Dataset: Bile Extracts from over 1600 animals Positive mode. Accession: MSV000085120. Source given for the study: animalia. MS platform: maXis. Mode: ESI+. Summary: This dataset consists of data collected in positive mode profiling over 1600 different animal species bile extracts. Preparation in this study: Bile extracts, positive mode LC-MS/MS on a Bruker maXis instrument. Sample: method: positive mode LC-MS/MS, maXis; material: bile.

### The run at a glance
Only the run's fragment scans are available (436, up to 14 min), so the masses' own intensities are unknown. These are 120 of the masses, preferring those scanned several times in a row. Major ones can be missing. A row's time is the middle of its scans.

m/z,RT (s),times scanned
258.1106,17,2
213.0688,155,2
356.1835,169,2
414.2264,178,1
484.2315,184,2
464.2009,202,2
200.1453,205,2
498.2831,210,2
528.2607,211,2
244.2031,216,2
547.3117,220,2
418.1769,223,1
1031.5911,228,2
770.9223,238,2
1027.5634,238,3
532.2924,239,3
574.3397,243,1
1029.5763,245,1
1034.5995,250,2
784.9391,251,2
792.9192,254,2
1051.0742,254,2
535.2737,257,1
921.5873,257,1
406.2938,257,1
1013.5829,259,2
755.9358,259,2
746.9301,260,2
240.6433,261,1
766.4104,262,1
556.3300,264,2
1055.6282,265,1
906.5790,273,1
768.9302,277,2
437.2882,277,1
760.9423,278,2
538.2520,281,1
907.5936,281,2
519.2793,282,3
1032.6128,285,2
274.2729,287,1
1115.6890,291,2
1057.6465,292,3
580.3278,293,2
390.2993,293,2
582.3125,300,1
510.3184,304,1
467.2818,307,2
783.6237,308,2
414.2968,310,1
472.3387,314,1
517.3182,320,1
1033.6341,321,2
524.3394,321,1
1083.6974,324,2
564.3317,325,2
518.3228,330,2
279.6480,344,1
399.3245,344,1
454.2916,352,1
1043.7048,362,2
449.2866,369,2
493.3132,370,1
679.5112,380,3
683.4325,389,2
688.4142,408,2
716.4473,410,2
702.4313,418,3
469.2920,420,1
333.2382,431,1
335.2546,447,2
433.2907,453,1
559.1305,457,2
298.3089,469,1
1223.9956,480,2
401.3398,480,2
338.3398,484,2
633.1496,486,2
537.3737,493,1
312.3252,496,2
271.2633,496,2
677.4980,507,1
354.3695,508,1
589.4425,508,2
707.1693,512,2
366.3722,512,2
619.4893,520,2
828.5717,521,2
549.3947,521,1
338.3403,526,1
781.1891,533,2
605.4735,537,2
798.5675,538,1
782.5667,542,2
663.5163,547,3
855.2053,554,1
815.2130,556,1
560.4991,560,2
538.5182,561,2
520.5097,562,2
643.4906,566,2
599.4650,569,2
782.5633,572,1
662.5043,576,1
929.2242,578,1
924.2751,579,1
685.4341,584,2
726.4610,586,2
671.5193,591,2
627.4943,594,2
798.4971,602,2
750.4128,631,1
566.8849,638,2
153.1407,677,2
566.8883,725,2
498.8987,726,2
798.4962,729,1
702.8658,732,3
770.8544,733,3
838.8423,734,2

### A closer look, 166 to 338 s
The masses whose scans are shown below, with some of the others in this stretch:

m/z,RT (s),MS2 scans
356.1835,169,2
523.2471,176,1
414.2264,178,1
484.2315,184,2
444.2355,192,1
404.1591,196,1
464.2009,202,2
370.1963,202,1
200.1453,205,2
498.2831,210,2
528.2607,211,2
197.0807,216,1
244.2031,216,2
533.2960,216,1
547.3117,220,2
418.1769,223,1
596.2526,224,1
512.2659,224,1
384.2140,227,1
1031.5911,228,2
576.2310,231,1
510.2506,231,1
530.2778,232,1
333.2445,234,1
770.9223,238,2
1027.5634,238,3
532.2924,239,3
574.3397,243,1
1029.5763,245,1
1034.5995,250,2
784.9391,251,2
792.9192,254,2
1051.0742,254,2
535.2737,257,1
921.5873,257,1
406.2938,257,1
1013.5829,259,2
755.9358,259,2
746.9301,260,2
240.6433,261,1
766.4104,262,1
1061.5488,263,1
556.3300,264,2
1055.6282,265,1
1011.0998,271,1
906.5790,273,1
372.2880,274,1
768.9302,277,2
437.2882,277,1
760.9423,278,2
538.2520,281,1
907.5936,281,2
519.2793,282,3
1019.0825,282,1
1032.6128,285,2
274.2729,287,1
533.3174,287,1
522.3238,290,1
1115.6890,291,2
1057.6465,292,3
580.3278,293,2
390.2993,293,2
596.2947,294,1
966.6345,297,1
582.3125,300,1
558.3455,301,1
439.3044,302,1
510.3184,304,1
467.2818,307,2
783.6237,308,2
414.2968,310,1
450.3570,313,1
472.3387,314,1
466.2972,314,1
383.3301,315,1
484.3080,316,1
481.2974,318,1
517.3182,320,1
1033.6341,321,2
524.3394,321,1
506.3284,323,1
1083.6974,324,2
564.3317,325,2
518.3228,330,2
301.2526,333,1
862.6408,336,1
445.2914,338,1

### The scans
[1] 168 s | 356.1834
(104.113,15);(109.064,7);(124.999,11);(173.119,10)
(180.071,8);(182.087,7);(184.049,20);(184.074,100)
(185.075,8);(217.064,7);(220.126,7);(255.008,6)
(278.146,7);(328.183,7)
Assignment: A weak lead: LPC 6:0, C14H30NO7P, [M+H]+.
Peak assignments:
- m/z 109.064 C7H9O+
- m/z 124.999 C2H6O4P+

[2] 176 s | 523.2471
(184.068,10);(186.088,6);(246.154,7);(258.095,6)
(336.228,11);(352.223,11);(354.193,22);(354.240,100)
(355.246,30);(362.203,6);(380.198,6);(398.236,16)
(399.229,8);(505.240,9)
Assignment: Best formula C25H28F2N10O as [M+H]+; not identified further.
Peak assignments:
- m/z 354.193 C14H22F2N9+ loss of C11H7NO
- m/z 354.240 C19H28N7+ loss of C6HF2N3O
- m/z 505.240 C25H27F2N10+ loss of H2O

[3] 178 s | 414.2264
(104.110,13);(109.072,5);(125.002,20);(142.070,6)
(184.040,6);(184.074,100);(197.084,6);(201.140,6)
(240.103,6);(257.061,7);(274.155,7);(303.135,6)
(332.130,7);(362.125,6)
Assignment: A weak lead: LPC 9:0;O, C17H36NO8P, [M+H]+. This scan alone may not settle the call.
Peak assignments:
- m/z 184.074 C5H15NO4P+
- m/z 303.135 C14H24O5P+

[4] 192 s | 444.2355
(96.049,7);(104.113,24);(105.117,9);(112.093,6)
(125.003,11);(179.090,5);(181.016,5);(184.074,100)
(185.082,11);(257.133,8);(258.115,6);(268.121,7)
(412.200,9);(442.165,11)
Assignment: Tentative composition C18H39NO9P+. Another ion of the same compound would help confirm this.
Peak assignments:
- m/z 179.090 C7H15O5+
- m/z 184.074 C5H15NO4P+

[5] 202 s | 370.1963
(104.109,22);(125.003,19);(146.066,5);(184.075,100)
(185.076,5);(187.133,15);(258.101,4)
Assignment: Likely the lipid LPC 7:0 (C15H32NO7P, [M+H]+).
Peak assignments:
- m/z 184.075 C12H10NO+
- m/z 187.133 C10H19O3+ loss of C5H14NO4P

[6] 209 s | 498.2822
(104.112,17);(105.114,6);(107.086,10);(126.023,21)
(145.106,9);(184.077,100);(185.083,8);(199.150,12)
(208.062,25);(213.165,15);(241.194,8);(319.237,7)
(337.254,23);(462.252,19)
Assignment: Tentative composition C22H45NO9P+.
Peak assignments:
- m/z 107.086 C8H11+
- m/z 184.077 C12H10NO+
- m/z 241.194 C18H25+
- m/z 319.237 C17H36O3P+ loss of C5H9NO6

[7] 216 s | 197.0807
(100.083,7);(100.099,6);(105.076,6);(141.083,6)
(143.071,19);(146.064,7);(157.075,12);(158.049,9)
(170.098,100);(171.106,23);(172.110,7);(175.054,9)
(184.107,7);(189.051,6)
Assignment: Tentative composition C10H13O4+. May be an in-source fragment. Some main peaks are unassigned, so the spectrum may be mixed.

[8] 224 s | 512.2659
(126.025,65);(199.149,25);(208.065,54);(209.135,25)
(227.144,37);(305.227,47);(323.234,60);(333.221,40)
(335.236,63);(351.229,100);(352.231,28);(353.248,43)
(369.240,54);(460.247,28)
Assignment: The ion is C26H42NO7S+.
Peak assignments:
- m/z 199.149 C15H19+
- m/z 209.135 C13H21S+
- m/z 323.234 C23H31O+
- m/z 333.221 C24H29O+
- m/z 335.236 C24H31O+
- m/z 351.229 C24H31O2+
- m/z 369.240 C24H33O3+

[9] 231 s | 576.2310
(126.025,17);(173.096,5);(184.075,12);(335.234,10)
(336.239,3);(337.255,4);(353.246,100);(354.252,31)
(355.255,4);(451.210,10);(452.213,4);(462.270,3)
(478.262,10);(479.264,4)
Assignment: Tentative composition C26H42NO9S2+. This scan alone may not settle the call.
Peak assignments:
- m/z 173.096 C12H13O+
- m/z 184.075 C12H10NO+
- m/z 335.234 C24H31O+
- m/z 337.255 C21H37OS+
- m/z 353.246 C24H33O2+
- m/z 478.262 C26H40NO5S+ loss of H2O4S

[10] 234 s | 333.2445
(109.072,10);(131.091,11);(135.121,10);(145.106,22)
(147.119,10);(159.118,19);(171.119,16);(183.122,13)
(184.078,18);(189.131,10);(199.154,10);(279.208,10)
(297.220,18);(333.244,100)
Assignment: Tentative composition C21H33O3+. This scan alone may not settle the call. Some main peaks are unassigned, so the spectrum may be mixed.

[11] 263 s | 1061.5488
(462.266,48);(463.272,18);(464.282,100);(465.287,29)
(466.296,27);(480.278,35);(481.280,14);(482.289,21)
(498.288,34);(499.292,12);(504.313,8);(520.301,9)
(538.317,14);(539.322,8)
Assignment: Tentative composition C52H87N2O16S2+. The selected precursor is its M+2 isotope peak.

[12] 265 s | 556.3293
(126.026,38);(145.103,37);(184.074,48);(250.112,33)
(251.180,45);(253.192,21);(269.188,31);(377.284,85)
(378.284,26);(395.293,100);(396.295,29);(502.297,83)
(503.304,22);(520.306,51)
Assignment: Level 4: C29H50NO7S+.
Peak assignments:
- m/z 145.103 C8H17S+
- m/z 250.112 C10H20NO4S+
- m/z 251.180 C19H23+
- m/z 269.188 C19H25O+
- m/z 395.293 C27H39O2+
- m/z 502.297 C29H44NO4S+ loss of 3 H2O
- m/z 503.304 C26H47O7S+ loss of C3H3N
- m/z 520.306 C29H46NO5S+ loss of 2 H2O

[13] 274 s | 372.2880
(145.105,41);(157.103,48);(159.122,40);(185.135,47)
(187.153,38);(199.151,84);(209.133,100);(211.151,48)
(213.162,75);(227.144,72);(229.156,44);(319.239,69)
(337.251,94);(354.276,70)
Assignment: The ion is C24H38NO2+. This scan alone may not settle the call. Some main peaks are unassigned, so the spectrum may be mixed.

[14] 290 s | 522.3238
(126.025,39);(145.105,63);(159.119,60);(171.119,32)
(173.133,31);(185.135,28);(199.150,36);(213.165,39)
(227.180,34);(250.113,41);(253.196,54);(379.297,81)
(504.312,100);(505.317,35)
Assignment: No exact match. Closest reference: Anhydroscymnol, CC(CCC1OCC1CO)C1CCC2C3C(O)CC4CC(O)CCC4(C)C3CC(O)C12C ([M+H-2H2O]+ 415.3207), shifted by +107.0041 (+C2H5NO2S). That gives C29H48NO5S+. Treat the relationship as a lead only.
Peak assignments:
- m/z 145.105 C8H17S+
- m/z 159.119 C9H19S+
- m/z 171.119 C10H19S+
- m/z 173.133 C13H17+
- m/z 185.135 C11H21S+
- m/z 199.150 C12H23S+
- m/z 213.165 C13H25S+
- m/z 227.180 C17H23+
- m/z 379.297 C27H39O+
- m/z 504.312 C29H46NO4S+ loss of H2O

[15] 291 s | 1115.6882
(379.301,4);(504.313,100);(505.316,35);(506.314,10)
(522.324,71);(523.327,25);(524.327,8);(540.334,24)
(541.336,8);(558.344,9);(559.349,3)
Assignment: The ion is C58H103N2O14S2+.

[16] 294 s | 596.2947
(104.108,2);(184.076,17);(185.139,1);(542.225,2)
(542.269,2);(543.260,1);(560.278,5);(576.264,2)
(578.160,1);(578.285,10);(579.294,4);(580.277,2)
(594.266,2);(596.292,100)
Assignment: Ion C31H37F3N7O2+; neutral C31H36F3N7O2, RDBE 16; structure open.
Peak assignments:
- m/z 104.108 C5H14NO+
- m/z 185.139 C8H17N4O+
- m/z 542.269 C29H35F3N5O2+ loss of C2H2N2
- m/z 560.278 C31H33F3N7+ loss of 2 H2O
- m/z 578.285 C31H35F3N7O+ loss of H2O
- m/z 596.292 C31H37F3N7O2+ (precursor)

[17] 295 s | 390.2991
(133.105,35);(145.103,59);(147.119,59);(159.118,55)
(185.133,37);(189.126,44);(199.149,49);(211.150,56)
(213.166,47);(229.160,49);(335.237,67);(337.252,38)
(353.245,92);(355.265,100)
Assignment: Tentative composition C24H40NO3+. Some main peaks are unassigned, so the spectrum may be mixed.

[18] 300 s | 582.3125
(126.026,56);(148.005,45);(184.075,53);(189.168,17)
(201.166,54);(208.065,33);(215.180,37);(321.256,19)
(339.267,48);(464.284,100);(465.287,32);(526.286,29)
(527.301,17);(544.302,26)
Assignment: Tentative composition C28H50NNaO8P+. Another ion of the same compound would help confirm this.
Peak assignments:
- m/z 184.075 C12H10NO+
- m/z 215.180 C16H23+
- m/z 526.286 C25H46NNaO7P+ loss of C3H4O

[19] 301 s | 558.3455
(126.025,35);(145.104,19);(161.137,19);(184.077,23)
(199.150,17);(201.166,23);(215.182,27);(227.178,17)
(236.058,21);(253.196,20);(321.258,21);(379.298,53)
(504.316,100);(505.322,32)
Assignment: Tentatively CC(CCCC(C)C1CCC2C3C(O)CC4CC(O)CCC4(C)C3CC(O)C12C)C(=O)NCCS(=O)(=O)O or a related isomer (C29H51NO7S, [M+H]+). Class: Steroids and steroid derivatives.
Peak assignments:
- m/z 145.104 C8H17S+
- m/z 161.137 C9H21S+
- m/z 184.077 C12H10NO+
- m/z 199.150 C12H23S+
- m/z 201.166 C12H25S+
- m/z 215.182 C13H27S+
- m/z 227.178 C17H23+
- m/z 236.058 C8H14NO5S+
- m/z 253.196 C19H25+
- m/z 379.298 C27H39O+
- m/z 504.316 C29H46NO4S+ loss of 3 H2O
Ranked candidates for C29H51NO7S [M+H]+:
- CC(CCCC(C)C1CCC2C3C(O)CC4CC(O)CCC4(C)C3CC(O)C12C)C(=O)NCCS(=O)(=O)O: 0.44
- other: 0.56

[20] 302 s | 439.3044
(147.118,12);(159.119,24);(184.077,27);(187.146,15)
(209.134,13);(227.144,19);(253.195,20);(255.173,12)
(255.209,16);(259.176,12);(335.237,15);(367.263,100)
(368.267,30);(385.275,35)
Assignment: Ion C25H43O6+, likely [M+H]+ of C25H42O6; structure open. Class: Steroids and steroid derivatives.
Peak assignments:
- m/z 147.118 C11H15+
- m/z 209.134 C16H17+
- m/z 227.144 C16H19O+
- m/z 335.237 C24H31O+
- m/z 367.263 C25H35O2+
- m/z 385.275 C25H37O3+ loss of 3 H2O
Ranked candidates for C25H42O6 [M+H]+:
- COC(=O)CCC(CO)C1CCC2C3C(O)CC4CC(O)CCC4(C)C3CC(O)C12C (in silico): 0.07
- COC(=O)CCC(C)C1CC(O)C2C3C(O)CC4CC(O)CCC4(C)C3CC(O)C12C: 0.06
- COC(=O)C(O)CC(C)C1CC(O)C2C3C(O)CC4CC(O)CCC4(C)C3CCC12C: 0.05
- other: 0.82

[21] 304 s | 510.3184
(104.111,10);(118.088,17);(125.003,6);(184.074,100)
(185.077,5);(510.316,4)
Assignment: The ion is C24H49NO8P+. Class: Glycerophospholipids.

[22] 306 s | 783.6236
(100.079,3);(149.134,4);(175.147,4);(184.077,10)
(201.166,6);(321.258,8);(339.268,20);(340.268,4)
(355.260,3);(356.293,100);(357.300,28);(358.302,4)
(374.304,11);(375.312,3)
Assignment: The ion is C48H83N2O6+. Class: Steroids and steroid derivatives.
Peak assignments:
- m/z 184.077 C12H10NO+
- m/z 321.258 C24H33+
- m/z 339.268 C24H35O+
- m/z 356.293 C24H38NO+
- m/z 357.300 C21H41O4+
- m/z 374.304 C24H40NO2+
Ranked candidates for C24H41NO3 [2M+H]+:
- CC(CCC(N)=O)C1CCC2C3CC(O)C4CC(O)CCC4(C)C3CCC12C (in silico): 0.17
- CC(CCC(N)=O)C1CCC2C3C(O)CC4CC(O)CCC4(C)C3CCC12C: 0.14
- other: 0.69

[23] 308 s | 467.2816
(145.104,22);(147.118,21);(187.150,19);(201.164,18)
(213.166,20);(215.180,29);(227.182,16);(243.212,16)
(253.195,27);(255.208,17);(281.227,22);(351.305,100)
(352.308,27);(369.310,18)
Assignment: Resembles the [M+H-2H2O]+ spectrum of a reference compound (CC(CCCC(C)(O)COS(=O)(=O)O)C1CCC2C3C(O)CC4CC(O)CCC4(C)C3CC(O)C12C, m/z 497.2931); the precursor differs by -CH2O. Ion formula C26H43O5S+. The link is tentative.
Peak assignments:
- m/z 145.104 C8H17S+
- m/z 187.150 C11H23S+
- m/z 201.164 C15H21+
- m/z 213.166 C13H25S+
- m/z 215.180 C16H23+
- m/z 227.182 C14H27S+
- m/z 243.212 C18H27+
- m/z 253.195 C19H25+
- m/z 281.227 C21H29+
- m/z 351.305 C23H43S+ loss of C3O5

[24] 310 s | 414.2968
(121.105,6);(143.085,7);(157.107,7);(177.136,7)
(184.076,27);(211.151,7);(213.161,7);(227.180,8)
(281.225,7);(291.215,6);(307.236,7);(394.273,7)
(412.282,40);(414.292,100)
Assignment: Small ions: 143.085 C11H11+. Ranked ion formulas (unconfirmed): C19H45NO6P+ 0.28.

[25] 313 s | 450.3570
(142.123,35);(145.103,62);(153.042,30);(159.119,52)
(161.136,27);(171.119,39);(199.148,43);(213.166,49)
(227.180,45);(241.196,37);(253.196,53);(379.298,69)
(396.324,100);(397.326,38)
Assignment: Tentative composition C27H48NO4+. This scan alone may not settle the call.

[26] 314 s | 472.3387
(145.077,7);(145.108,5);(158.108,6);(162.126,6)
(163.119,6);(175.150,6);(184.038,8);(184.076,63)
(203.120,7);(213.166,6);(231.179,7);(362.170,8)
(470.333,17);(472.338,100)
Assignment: No annotation.

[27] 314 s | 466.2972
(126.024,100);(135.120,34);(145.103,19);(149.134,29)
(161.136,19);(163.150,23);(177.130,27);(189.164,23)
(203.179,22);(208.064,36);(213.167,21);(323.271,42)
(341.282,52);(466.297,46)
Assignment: The ion is C26H44NO4S+.
Peak assignments:
- m/z 161.136 C9H21S+
- m/z 177.130 C9H21OS+
- m/z 189.164 C14H21+
- m/z 203.179 C15H23+
- m/z 208.064 C7H14NO4S+
- m/z 213.167 C13H25S+
- m/z 323.271 C24H35+
- m/z 341.282 C24H37O+ loss of C2H7NO3S
- m/z 466.297 C26H44NO4S+ (precursor)

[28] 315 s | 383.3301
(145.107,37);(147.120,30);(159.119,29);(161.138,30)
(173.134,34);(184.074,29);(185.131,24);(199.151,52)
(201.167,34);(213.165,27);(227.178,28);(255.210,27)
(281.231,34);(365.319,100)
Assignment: The ion is C27H43O+. Some main peaks are unassigned, so the spectrum may be mixed.

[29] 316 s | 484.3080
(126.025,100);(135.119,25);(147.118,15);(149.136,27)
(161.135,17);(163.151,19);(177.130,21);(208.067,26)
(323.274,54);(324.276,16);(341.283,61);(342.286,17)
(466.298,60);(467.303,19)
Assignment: Putatively Taurolithocholic acid (C26H45NO5S, [M+H]+): CC(CCC(=O)NCCS(=O)(=O)O)C1CCC2C3CCC4CC(O)CCC4(C)C3CCC12C.
Peak assignments:
- m/z 161.135 C9H21S+
- m/z 177.130 C9H21OS+
- m/z 341.283 C24H37O+
- m/z 466.298 C26H44NO4S+ loss of H2O

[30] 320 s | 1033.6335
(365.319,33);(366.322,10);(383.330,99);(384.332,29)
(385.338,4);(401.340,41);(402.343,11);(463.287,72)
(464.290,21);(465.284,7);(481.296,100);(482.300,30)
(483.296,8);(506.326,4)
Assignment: Tentative composition C54H97O14S2+.
Peak assignments:
- m/z 365.319 C27H41+
- m/z 383.330 C27H43O+
- m/z 401.340 C27H45O2+

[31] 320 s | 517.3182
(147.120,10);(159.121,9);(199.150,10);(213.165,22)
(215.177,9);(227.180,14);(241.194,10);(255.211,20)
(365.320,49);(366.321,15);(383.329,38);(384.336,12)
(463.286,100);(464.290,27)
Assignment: Ion C27H49O7S+, likely [M+H]+ of C27H48O7S; structure open. Class: Steroids and steroid derivatives.
Peak assignments:
- m/z 147.120 C8H19S+
- m/z 159.121 C9H19S+
- m/z 199.150 C12H23S+
- m/z 213.165 C13H25S+
- m/z 227.180 C17H23+
- m/z 241.194 C18H25+
- m/z 255.211 C19H27+
- m/z 463.286 C27H43O4S+ loss of 3 H2O
Ranked candidates for C27H48O7S [M+H]+:
- CC(CCCC(C)C1CCC2C3C(O)CC4CC(O)CCC4(C)C3CC(O)C12C)COS(=O)(=O)O (in silico): 0.13
- other: 0.87

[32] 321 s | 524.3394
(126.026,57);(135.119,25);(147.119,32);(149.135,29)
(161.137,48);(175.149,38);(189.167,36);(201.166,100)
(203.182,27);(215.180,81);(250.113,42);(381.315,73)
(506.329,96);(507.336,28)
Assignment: Tentatively 3alpha,7alpha-dihydroxy-5beta-cholestan-26-oyl taurine, CC(CCCC(C)C1CCC2C3C(O)CC4CC(O)CCC4(C)C3CCC12C)C(=O)NCCS(=O)(=O)O or a related isomer (C29H51NO6S, [M+H-H2O]+).
Peak assignments:
- m/z 147.119 C8H19S+
- m/z 161.137 C9H21S+
- m/z 189.167 C11H25S+
- m/z 201.166 C12H25S+
- m/z 203.182 C12H27S+
- m/z 215.180 C16H23+
- m/z 381.315 C27H41O+
- m/z 506.329 C29H48NO4S+ loss of H2O
Ranked candidates for C29H51NO6S [M+H-H2O]+:
- 3alpha,7alpha-dihydroxy-5beta-cholestan-26-oyl taurine, CC(CCCC(C)C1CCC2C3C(O)CC4CC(O)CCC4(C)C3CCC12C)C(=O)NCCS(=O)(=O)O: 0.41
- other: 0.59

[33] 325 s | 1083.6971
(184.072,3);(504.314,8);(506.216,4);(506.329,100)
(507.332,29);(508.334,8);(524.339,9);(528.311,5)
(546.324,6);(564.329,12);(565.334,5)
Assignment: Appears at about the same time as scan 32, and together they fit one molecule, C29H51NO6S, as [M+H-H2O]+ there and [2M+H]+ here. So this ion is probably C58H103N2O12S2+.

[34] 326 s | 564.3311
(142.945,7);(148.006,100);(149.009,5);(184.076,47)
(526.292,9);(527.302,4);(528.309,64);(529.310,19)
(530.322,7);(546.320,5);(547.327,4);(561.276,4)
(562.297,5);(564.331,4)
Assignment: Mass differences fit 2 H2O to 528.309. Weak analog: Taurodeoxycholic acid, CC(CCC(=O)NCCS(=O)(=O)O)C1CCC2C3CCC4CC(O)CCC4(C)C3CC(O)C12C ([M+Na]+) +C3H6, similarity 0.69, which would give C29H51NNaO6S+.

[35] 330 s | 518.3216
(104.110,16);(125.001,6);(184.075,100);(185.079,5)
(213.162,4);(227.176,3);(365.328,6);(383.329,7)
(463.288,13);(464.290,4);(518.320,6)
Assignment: Ion C26H49NO7P+, likely [M+H]+ of C26H48NO7P; structure open. Class: Glycerophospholipids.
Peak assignments:
- m/z 184.075 C12H10NO+
- m/z 213.162 C16H21+
- m/z 518.320 C26H49NO7P+ (precursor)

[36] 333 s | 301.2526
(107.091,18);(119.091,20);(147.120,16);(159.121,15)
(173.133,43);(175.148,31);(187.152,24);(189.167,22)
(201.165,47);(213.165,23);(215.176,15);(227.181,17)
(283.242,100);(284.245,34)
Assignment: Tentative composition C21H33O+. This scan alone may not settle the call.

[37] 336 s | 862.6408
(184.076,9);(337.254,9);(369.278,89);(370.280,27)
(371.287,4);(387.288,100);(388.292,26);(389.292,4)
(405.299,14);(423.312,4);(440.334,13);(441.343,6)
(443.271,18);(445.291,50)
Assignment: Tentative composition C50H88NO10+. Another ion of the same compound would help confirm this.
Peak assignments:
- m/z 184.076 C12H10NO+
- m/z 337.254 C24H33O+
- m/z 369.278 C25H37O2+
- m/z 387.288 C25H39O3+
- m/z 405.299 C25H41O4+
- m/z 423.312 C25H43O5+
- m/z 440.334 C25H46NO5+
- m/z 443.271 C34H35+

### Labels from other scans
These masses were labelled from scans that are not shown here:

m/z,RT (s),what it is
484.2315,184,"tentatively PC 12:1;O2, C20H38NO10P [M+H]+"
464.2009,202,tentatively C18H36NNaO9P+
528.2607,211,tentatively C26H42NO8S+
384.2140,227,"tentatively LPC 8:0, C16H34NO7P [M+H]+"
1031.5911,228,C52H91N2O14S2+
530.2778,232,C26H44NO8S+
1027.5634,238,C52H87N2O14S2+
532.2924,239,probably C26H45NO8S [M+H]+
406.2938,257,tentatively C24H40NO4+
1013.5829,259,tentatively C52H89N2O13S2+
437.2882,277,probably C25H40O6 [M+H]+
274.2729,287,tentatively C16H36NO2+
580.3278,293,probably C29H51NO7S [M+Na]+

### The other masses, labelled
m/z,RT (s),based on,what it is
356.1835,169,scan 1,"tentatively LPC 6:0, C14H30NO7P [M+H]+"
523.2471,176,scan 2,probably C25H28F2N10O [M+H]+
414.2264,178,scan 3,"tentatively LPC 9:0;O, C17H36NO8P [M+H]+"
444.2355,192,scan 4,tentatively C18H39NO9P+
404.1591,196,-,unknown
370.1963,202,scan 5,"likely LPC 7:0, C15H32NO7P [M+H]+, often an added standard"
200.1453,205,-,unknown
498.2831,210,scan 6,tentatively C22H45NO9P+
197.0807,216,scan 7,tentatively C10H13O4+ (the spectrum may be mixed)
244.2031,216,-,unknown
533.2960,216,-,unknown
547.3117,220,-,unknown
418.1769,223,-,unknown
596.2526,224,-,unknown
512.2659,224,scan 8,C26H42NO7S+
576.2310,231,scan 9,tentatively C26H42NO9S2+
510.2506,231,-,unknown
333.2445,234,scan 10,tentatively C21H33O3+ (the spectrum may be mixed)
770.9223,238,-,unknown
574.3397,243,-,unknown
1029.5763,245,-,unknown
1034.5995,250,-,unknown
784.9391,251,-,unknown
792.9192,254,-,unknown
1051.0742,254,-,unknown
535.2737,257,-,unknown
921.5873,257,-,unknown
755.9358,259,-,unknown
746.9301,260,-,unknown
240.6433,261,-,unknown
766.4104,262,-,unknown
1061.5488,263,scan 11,perhaps an isotope peak of C52H87N2O16S2+
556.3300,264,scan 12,C29H50NO7S+
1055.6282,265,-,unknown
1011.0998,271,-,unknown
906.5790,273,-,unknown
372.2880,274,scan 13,probably C24H38NO2+ (the spectrum may be mixed)
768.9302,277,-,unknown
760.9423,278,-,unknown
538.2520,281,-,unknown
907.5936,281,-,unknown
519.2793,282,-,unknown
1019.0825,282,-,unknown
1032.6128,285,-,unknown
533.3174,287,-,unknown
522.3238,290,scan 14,C29H48NO5S+
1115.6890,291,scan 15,C58H103N2O14S2+
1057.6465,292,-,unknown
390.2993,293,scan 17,tentatively C24H40NO3+ (the spectrum may be mixed)
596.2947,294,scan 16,C31H37F3N7O2+
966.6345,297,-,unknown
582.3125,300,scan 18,tentatively C28H50NNaO8P+
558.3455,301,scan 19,"tentatively CC(CCCC(C)C1CCC2C3C(O)CC4CC(O)CCC4(C)C3CC(O)C12C)C(=O)NCCS(=O)(=O)O or an isomer, C29H51NO7S [M+H]+"
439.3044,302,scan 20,probably C25H42O6 [M+H]+
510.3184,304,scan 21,C24H49NO8P+
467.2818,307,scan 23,C26H43O5S+
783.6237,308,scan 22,C48H83N2O6+
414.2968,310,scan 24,unknown
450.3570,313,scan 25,tentatively C27H48NO4+
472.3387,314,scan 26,unknown
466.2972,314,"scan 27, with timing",probably [M+H-H2O]+ of the molecule that gives 484.3080 (putatively Taurolithocholic acid)
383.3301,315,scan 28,probably C27H43O+ (the spectrum may be mixed)
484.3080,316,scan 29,"putatively Taurolithocholic acid, C26H45NO5S [M+H]+"
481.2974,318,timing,probably [M+H-2H2O]+ of the molecule that gives 517.3182 (C27H48O7S)
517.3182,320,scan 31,probably C27H48O7S [M+H]+
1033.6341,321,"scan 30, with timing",probably [2M+H]+ of the molecule that gives 517.3182 (C27H48O7S)
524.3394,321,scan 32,"tentatively 3alpha,7alpha-dihydroxy-5beta-cholestan-26-oyl taurine or an isomer, C29H51NO6S [M+H-H2O]+"
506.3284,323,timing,probably [M+H-2H2O]+ of the molecule that gives 524.3394 (C29H51NO6S)
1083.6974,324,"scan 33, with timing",probably [2M+H]+ of the molecule that gives 524.3394 (C29H51NO6S)
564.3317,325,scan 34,unknown
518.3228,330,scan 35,probably C26H48NO7P [M+H]+
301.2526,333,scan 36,tentatively C21H33O+
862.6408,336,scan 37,tentatively C50H88NO10+
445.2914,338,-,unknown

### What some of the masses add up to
- At 316 s, 2 masses probably come from one molecule, putatively Taurolithocholic acid (C26H45NO5S): 484.3080 [M+H]+ and 466.2972 [M+H-H2O]+.
- At 320 s, 3 masses probably come from one molecule, C27H48O7S: 517.3182 [M+H]+, 481.2974 [M+H-2H2O]+ and 1033.6341 [2M+H]+.
- At 321 s, 3 masses probably come from one molecule, tentatively 3alpha,7alpha-dihydroxy-5beta-cholestan-26-oyl taurine or an isomer (C29H51NO6S): 524.3394 [M+H-H2O]+, 506.3284 [M+H-2H2O]+ and 1083.6974 [2M+H]+.